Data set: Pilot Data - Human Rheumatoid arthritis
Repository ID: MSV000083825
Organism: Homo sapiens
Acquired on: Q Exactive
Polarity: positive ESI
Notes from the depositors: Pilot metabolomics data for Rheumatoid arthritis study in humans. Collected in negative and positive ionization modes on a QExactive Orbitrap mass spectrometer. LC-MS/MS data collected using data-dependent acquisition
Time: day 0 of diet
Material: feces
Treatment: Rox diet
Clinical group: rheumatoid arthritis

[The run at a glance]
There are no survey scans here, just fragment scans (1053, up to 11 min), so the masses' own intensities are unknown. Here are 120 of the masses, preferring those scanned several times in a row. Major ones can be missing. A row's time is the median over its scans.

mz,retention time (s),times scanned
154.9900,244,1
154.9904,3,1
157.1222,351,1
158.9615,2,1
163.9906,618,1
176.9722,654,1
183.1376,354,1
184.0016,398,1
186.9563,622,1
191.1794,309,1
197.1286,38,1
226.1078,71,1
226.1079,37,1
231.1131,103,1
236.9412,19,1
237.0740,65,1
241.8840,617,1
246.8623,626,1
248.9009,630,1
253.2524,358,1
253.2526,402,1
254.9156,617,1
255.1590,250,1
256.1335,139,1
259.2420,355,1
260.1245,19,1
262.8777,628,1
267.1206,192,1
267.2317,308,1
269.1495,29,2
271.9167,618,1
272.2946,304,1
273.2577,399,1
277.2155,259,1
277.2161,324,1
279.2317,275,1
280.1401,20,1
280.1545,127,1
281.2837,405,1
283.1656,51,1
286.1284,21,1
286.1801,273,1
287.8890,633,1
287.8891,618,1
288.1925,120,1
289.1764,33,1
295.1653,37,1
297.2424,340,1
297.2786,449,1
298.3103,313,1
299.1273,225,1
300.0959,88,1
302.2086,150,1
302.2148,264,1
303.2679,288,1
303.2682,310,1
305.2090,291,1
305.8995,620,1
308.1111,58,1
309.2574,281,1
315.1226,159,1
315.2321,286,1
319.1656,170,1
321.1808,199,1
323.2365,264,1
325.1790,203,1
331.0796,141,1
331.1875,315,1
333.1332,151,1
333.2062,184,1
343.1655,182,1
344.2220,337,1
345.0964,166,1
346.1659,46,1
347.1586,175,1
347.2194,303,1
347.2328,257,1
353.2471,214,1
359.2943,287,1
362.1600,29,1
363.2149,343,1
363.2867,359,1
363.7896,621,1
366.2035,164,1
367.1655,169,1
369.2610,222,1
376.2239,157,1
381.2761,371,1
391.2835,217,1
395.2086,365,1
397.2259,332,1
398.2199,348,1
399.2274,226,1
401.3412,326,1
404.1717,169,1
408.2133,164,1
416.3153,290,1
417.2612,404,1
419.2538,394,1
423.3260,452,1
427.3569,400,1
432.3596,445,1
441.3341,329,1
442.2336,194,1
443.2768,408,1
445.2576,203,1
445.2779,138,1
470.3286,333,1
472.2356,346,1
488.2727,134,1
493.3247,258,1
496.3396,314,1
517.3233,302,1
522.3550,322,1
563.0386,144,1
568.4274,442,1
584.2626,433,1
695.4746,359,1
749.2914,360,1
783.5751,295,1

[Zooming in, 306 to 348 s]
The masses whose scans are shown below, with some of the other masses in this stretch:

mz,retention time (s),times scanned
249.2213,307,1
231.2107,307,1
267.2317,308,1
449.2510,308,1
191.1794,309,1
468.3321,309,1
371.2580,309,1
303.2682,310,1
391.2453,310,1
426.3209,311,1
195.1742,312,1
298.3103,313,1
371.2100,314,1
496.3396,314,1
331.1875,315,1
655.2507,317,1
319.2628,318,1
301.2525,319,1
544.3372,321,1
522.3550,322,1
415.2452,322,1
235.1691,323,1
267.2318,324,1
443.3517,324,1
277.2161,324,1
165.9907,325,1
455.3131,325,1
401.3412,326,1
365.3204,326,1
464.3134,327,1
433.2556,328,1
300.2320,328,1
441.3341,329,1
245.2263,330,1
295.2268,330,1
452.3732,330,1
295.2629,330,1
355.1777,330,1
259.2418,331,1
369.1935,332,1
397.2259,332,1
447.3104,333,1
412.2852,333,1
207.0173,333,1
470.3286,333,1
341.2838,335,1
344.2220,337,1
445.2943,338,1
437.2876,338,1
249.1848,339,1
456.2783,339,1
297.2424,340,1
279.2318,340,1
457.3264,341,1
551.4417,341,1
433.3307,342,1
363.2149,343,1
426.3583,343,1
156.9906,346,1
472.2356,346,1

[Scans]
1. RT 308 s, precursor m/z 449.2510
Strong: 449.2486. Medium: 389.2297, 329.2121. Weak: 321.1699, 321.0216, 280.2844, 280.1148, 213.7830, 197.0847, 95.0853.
Ion formula probably C23H38NaO7+. Estimated probability 0.71.
Fragment ions: 449.2486: precursor; 389.2297: C21H34NaO5+; 329.2121: C21H29O3+; 321.1699: C18H25O5+; 95.0853: C7H11+
Structure candidates for C23H38O7 [M+Na]+, most likely first: Viteagnusin g, COC1OC2OC3(CCC2(O)C1O)C(C)CC(OC(C)=O)C1C(C)(C)CCCC13C 0.17; other 0.83

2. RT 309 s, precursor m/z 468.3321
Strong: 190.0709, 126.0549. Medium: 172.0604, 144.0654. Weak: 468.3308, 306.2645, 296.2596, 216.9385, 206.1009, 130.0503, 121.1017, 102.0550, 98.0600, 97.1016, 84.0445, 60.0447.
By mass alone: 144.0654 C6H10NO3+, 126.0549 C6H8NO2+, 98.0600 C5H8NO+.

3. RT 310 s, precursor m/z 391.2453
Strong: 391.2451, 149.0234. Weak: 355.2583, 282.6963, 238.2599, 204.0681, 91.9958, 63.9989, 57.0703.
Likely formula C21H36O5 ([M+Na]+, ion C21H36NaO5+). This scan alone may not settle the call. Estimated probability 0.91.
Fragment ions: 391.2451: precursor; 149.0234: C8H5O3+; 57.0703: C4H9+
Structure candidates for C21H36O5 [M+Na]+, most likely first: Carboprost, CCCCCC(C)(O)C=CC1C(O)CC(O)C1CC=CCCCC(=O)O 0.15; other 0.85

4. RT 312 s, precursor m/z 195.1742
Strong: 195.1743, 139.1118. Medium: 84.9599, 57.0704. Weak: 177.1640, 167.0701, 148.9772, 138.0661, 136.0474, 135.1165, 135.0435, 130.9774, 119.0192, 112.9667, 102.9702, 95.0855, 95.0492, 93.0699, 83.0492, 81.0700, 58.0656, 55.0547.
Likely formula C13H22O ([M+H]+, ion C13H23O+). Estimated probability 0.80.
Fragment ions: 195.1743: precursor; 139.1118: C9H15O+; 95.0855: C7H11+; 95.0492: C6H7O+; 81.0700: C6H9+; 57.0704: C4H9+

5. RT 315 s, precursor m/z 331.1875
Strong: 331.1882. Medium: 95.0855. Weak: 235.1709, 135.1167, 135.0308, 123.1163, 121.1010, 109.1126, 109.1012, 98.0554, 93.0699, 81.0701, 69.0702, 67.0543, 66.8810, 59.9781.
Likely formula C18H28O4 ([M+Na]+, ion C18H28NaO4+). Estimated probability 0.70.
Fragment ions: 331.1882: precursor; 135.1167: C10H15+; 123.1163: C9H15+; 121.1010: C9H13+; 109.1012: C8H13+; 95.0855: C7H11+; 93.0699: C7H9+; 81.0701: C6H9+; 69.0702: C5H9+; 67.0543: C5H7+
Structure candidates for C18H28O4 [M+Na]+, most likely first: 5-O-Methylembelin, CCCCCCCCCCCC1=C(O)C(=O)C=C(OC)C1=O 0.22; 3-dodecyl-2,5-dihydroxycyclohexa-2,5-diene-1,4-dione, CCCCCCCCCCCCC1=C(O)C(=O)C=C(O)C1=O 0.03; other 0.75

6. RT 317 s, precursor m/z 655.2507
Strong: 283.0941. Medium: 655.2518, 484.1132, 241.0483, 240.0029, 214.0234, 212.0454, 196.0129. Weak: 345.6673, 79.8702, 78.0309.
Likely formula C36H40O10 ([M+Na]+, ion C36H40NaO10+). Estimated probability 0.76.
Fragment ions: 655.2518: precursor; 484.1132: C26H21NaO8+•; 283.0941: C15H16NaO4+; 214.0234: C10H7NaO4+•; 212.0454: C11H9NaO3+•
Structure candidates for C36H40O10 [M+Na]+, most likely first: COc1ccc2ccc(=O)oc2c1CC1OC2(C=Cc3c(cc4occc4c3OCC=C(C)CCC(O)C(C)(C)O)O2)OC1(C)C (in silico) 0.15; other 0.85

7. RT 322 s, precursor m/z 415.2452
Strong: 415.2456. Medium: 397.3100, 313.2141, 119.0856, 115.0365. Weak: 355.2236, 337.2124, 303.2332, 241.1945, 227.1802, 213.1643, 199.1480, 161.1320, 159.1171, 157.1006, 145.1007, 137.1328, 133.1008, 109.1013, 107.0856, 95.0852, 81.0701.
Likely formula C23H36O5 ([M+Na]+, ion C23H36NaO5+). Estimated probability 0.75.
Fragment ions: 415.2456: precursor; 355.2236: C21H32NaO3+; 313.2141: C19H30NaO2+; 241.1945: C18H25+; 227.1802: C17H23+; 213.1643: C16H21+; 199.1480: C15H19+; 161.1320: C12H17+; 159.1171: C12H15+; 157.1006: C12H13+; 145.1007: C11H13+; 137.1328: C10H17+; 133.1008: C10H13+; 119.0856: C9H11+; 115.0365: C3H8NaO3+; 109.1013: C8H13+; 107.0856: C8H11+; 95.0852: C7H11+; 81.0701: C6H9+

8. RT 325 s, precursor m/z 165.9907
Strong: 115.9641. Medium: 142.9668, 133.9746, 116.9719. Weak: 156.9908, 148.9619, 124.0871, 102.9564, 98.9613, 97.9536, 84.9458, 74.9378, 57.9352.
Likely inorganic or metal-containing ion. Estimated probability 0.80.

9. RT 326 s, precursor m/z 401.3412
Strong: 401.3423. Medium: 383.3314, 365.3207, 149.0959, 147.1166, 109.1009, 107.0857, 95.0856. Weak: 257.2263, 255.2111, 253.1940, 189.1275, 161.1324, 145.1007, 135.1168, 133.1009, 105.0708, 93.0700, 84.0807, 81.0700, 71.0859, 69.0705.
Mass differences fit H2O to 383.3314, 2 H2O to 365.3207. By mass alone: 161.1324 C12H17+, 149.0959 C10H13O+, 147.1166 C11H15+, 145.1007 C11H13+, 135.1168 C10H15+, 133.1009 C10H13+, 109.1009 C8H13+, 107.0857 C8H11+, 95.0856 C7H11+, 93.0700 C7H9+, 84.0807 C5H10N+, 81.0700 C6H9+, 71.0859 C5H11+.

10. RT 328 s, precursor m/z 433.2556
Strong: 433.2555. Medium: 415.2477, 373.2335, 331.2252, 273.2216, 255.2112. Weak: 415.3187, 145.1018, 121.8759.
Ion formula probably C23H38NaO6+.

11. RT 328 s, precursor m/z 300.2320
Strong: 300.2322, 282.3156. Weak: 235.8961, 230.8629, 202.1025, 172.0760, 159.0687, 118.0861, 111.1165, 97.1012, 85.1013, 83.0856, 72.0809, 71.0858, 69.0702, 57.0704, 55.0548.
Ion formula probably C20H30NO+. This ion alone may not settle the call.

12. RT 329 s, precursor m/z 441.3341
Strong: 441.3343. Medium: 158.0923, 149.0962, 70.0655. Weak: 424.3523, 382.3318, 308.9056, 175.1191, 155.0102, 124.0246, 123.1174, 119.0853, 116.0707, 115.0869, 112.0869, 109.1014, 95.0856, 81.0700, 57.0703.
By mass alone: 158.0923 C6H12N3O2+, 149.0962 C10H13O+, 123.1174 C9H15+, 119.0853 C9H11+, 116.0707 C5H10NO2+, 115.0869 C5H11N2O+, 112.0869 C5H10N3+, 109.1014 C8H13+, 95.0856 C7H11+, 81.0700 C6H9+, 70.0655 C4H8N+, 57.0703 C4H9+.

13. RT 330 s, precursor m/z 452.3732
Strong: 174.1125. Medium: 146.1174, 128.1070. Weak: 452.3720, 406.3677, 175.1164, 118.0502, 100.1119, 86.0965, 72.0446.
Ion formula probably C27H50NO4+. This scan alone may not settle the call. Estimated probability 0.69.
Fragment ions: 452.3720: precursor; 174.1125: C8H16NO3+

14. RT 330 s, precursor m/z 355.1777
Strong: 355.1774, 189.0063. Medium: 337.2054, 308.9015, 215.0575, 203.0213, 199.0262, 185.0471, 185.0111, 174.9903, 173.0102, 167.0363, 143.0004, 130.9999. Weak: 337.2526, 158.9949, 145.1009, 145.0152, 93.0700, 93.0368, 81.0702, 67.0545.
By mass alone: 145.1009 C11H13+, 93.0700 C7H9+, 81.0702 C6H9+, 67.0545 C5H7+. Formula candidates: C17H28N2O4P+ 0.35.

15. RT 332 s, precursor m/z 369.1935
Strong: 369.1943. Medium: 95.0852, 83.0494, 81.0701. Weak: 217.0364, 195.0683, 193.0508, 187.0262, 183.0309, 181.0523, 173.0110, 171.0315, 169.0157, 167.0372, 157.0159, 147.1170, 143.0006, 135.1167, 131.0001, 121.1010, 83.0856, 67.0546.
By mass alone: 147.1170 C11H15+, 135.1167 C10H15+, 121.1010 C9H13+, 95.0852 C7H11+, 83.0856 C6H11+, 83.0494 C5H7O+, 81.0701 C6H9+, 67.0546 C5H7+.

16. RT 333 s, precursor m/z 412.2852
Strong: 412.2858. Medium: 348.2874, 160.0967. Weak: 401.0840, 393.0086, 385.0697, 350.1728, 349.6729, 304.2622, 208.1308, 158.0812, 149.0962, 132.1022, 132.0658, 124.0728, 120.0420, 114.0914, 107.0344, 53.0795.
Likely formula C21H43NO3S ([M+Na]+, ion C21H43NNaO3S+). This ion alone may not settle the call. Estimated probability 0.84.
Fragment ions: 412.2858: precursor; 348.2874: C20H39NNaO2+; 304.2622: C18H35NNaO+; 208.1308: C10H19NNaO2+; 160.0967: C7H14NO3+; 132.1022: C6H14NO2+; 132.0658: C5H10NO3+; 114.0914: C6H12NO+

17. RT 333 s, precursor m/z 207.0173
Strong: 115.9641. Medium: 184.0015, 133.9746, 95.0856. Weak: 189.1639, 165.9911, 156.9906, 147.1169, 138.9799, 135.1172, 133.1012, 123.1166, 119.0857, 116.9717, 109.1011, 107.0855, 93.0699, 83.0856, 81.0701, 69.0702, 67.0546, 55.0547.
Likely inorganic or metal-containing ion. This scan alone may not settle the call. Estimated probability 0.78.

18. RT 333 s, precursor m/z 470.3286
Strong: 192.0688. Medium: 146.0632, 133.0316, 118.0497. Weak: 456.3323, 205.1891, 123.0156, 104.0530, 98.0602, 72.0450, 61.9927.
Ion formula probably C26H48NO4S+. Estimated probability 0.51.
Fragment ions: 192.0688: C7H14NO3S+; 146.0632: C6H12NOS+; 133.0316: C5H9O2S+; 118.0497: C4H8NO3+; 104.0530: C4H10NS+; 98.0602: C5H8NO+; 72.0450: C3H6NO+

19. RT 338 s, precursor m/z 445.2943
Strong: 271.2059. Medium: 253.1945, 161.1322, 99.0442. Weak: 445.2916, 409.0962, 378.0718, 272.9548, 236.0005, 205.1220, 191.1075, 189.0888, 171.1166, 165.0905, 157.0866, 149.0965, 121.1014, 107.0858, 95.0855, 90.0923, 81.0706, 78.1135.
Likely formula C27H40O5 ([M+H]+, ion C27H41O5+). Estimated probability 0.90. Likely class: Steroids and steroid derivatives.
Fragment ions: 445.2916: precursor; 271.2059: C19H27O+; 253.1945: C19H25+; 205.1220: C13H17O2+; 191.1075: C12H15O2+; 171.1166: C13H15+; 165.0905: C10H13O2+; 161.1322: C12H17+; 157.0866: C8H13O3+; 149.0965: C10H13O+; 121.1014: C9H13+; 107.0858: C8H11+; 99.0442: C5H7O2+; 95.0855: C7H11+; 81.0706: C6H9+

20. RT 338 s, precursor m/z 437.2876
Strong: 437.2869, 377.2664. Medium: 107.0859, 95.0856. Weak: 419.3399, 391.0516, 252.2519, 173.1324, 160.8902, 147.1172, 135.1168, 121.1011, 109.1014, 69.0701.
Ion formula probably C23H42NaO6+. Estimated probability 0.65.
Fragment ions: 437.2869: precursor; 377.2664: C21H38NaO4+; 173.1324: C13H17+; 147.1172: C11H15+; 135.1168: C10H15+; 121.1011: C9H13+; 109.1014: C8H13+; 107.0859: C8H11+; 95.0856: C7H11+; 69.0701: C5H9+

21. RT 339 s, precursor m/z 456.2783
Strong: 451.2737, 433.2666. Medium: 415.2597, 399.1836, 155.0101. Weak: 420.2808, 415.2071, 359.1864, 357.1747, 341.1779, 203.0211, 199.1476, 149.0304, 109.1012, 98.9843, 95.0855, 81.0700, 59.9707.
By mass alone: 109.1012 C8H13+, 95.0855 C7H11+.

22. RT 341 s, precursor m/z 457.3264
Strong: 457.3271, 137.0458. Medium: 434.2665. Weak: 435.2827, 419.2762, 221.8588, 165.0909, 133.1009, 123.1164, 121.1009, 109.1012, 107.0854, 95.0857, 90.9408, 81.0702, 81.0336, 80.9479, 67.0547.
By mass alone: 137.0458 C5H5N4O+, 109.1012 C8H13+, 95.0857 C7H11+.

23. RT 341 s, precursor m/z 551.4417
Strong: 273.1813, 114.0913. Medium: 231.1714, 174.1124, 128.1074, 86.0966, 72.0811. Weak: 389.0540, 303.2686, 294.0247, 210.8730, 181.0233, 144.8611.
Formula candidates: C32H59N2O5+ 0.85. Assuming C32H59N2O5+: assigned ions: 303.2686 C21H35O+, 273.1813 C13H25N2O4+, 174.1124 C8H16NO3+, 128.1074 C7H14NO+, 114.0913 C6H12NO+, 86.0966 C5H12N+, 72.0811 C4H10N+.

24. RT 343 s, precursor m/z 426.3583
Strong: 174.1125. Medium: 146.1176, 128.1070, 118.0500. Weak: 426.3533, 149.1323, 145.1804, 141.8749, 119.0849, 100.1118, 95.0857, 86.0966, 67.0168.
Formula candidates: C25H48NO4+ 0.77. Top candidate: [M+H]+ of C25H47NO4. Assuming C25H48NO4+: fragment formulas: 174.1125 C8H16NO3+, 146.1176 C7H16NO2+, 128.1070 C7H14NO+, 119.0849 C9H11+, 118.0500 C4H8NO3+, 100.1118 C6H14N+, 95.0857 C7H11+, 86.0966 C5H12N+.

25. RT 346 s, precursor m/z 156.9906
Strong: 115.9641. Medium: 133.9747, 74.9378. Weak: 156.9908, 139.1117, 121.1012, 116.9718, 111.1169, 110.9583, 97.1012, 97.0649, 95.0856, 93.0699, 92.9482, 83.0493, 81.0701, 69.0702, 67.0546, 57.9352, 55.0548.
Likely inorganic or metal-containing ion. Estimated probability 0.80.

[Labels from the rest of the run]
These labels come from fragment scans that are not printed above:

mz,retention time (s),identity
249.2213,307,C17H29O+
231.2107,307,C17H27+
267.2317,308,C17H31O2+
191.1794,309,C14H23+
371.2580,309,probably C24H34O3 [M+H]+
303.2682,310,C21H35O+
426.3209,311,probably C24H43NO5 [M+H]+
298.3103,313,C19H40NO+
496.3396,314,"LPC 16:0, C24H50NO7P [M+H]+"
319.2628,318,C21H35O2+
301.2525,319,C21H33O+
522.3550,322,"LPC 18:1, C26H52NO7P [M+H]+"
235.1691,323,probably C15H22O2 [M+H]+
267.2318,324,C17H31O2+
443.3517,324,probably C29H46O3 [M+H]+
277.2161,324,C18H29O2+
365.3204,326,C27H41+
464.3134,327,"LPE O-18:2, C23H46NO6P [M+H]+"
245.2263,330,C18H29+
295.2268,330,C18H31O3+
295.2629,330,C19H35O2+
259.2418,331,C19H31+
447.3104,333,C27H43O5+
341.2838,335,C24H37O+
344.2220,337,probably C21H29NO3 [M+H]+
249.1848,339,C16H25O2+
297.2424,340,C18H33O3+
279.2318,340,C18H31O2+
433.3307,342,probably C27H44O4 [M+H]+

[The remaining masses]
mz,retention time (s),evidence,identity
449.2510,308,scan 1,tentatively C23H38NaO7+
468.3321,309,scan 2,not assigned
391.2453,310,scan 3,probably C21H36O5 [M+Na]+
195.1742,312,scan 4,probably C13H22O [M+H]+
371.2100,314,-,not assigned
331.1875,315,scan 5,probably C18H28O4 [M+Na]+
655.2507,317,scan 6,probably C36H40O10 [M+Na]+
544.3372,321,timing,probably [M+Na]+ of the molecule that gives 522.3550 (LPC 18:1)
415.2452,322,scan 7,probably C23H36O5 [M+Na]+
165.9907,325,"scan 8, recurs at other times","probably an inorganic or metal-containing ion (perhaps background, or a peak's tail)"
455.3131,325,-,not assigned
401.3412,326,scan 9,not assigned
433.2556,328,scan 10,tentatively C23H38NaO6+
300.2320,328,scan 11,tentatively C20H30NO+
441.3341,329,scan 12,not assigned
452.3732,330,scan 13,tentatively C27H50NO4+
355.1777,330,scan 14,not assigned
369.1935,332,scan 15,not assigned
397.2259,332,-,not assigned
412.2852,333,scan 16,probably C21H43NO3S [M+Na]+
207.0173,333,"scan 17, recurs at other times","probably an inorganic or metal-containing ion (perhaps background, or a peak's tail)"
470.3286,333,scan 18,tentatively C26H48NO4S+
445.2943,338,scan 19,probably C27H40O5 [M+H]+
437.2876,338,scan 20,tentatively C23H42NaO6+
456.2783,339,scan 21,not assigned
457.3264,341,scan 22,not assigned
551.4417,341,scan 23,not assigned
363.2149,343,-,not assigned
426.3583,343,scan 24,not assigned
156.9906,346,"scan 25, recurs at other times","probably an inorganic or metal-containing ion (perhaps background, or a peak's tail)"
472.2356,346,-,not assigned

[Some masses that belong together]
- At 322 s, 2 masses probably come from one molecule, LPC 18:1 (C26H52NO7P): 522.3550 [M+H]+ and 544.3372 [M+Na]+.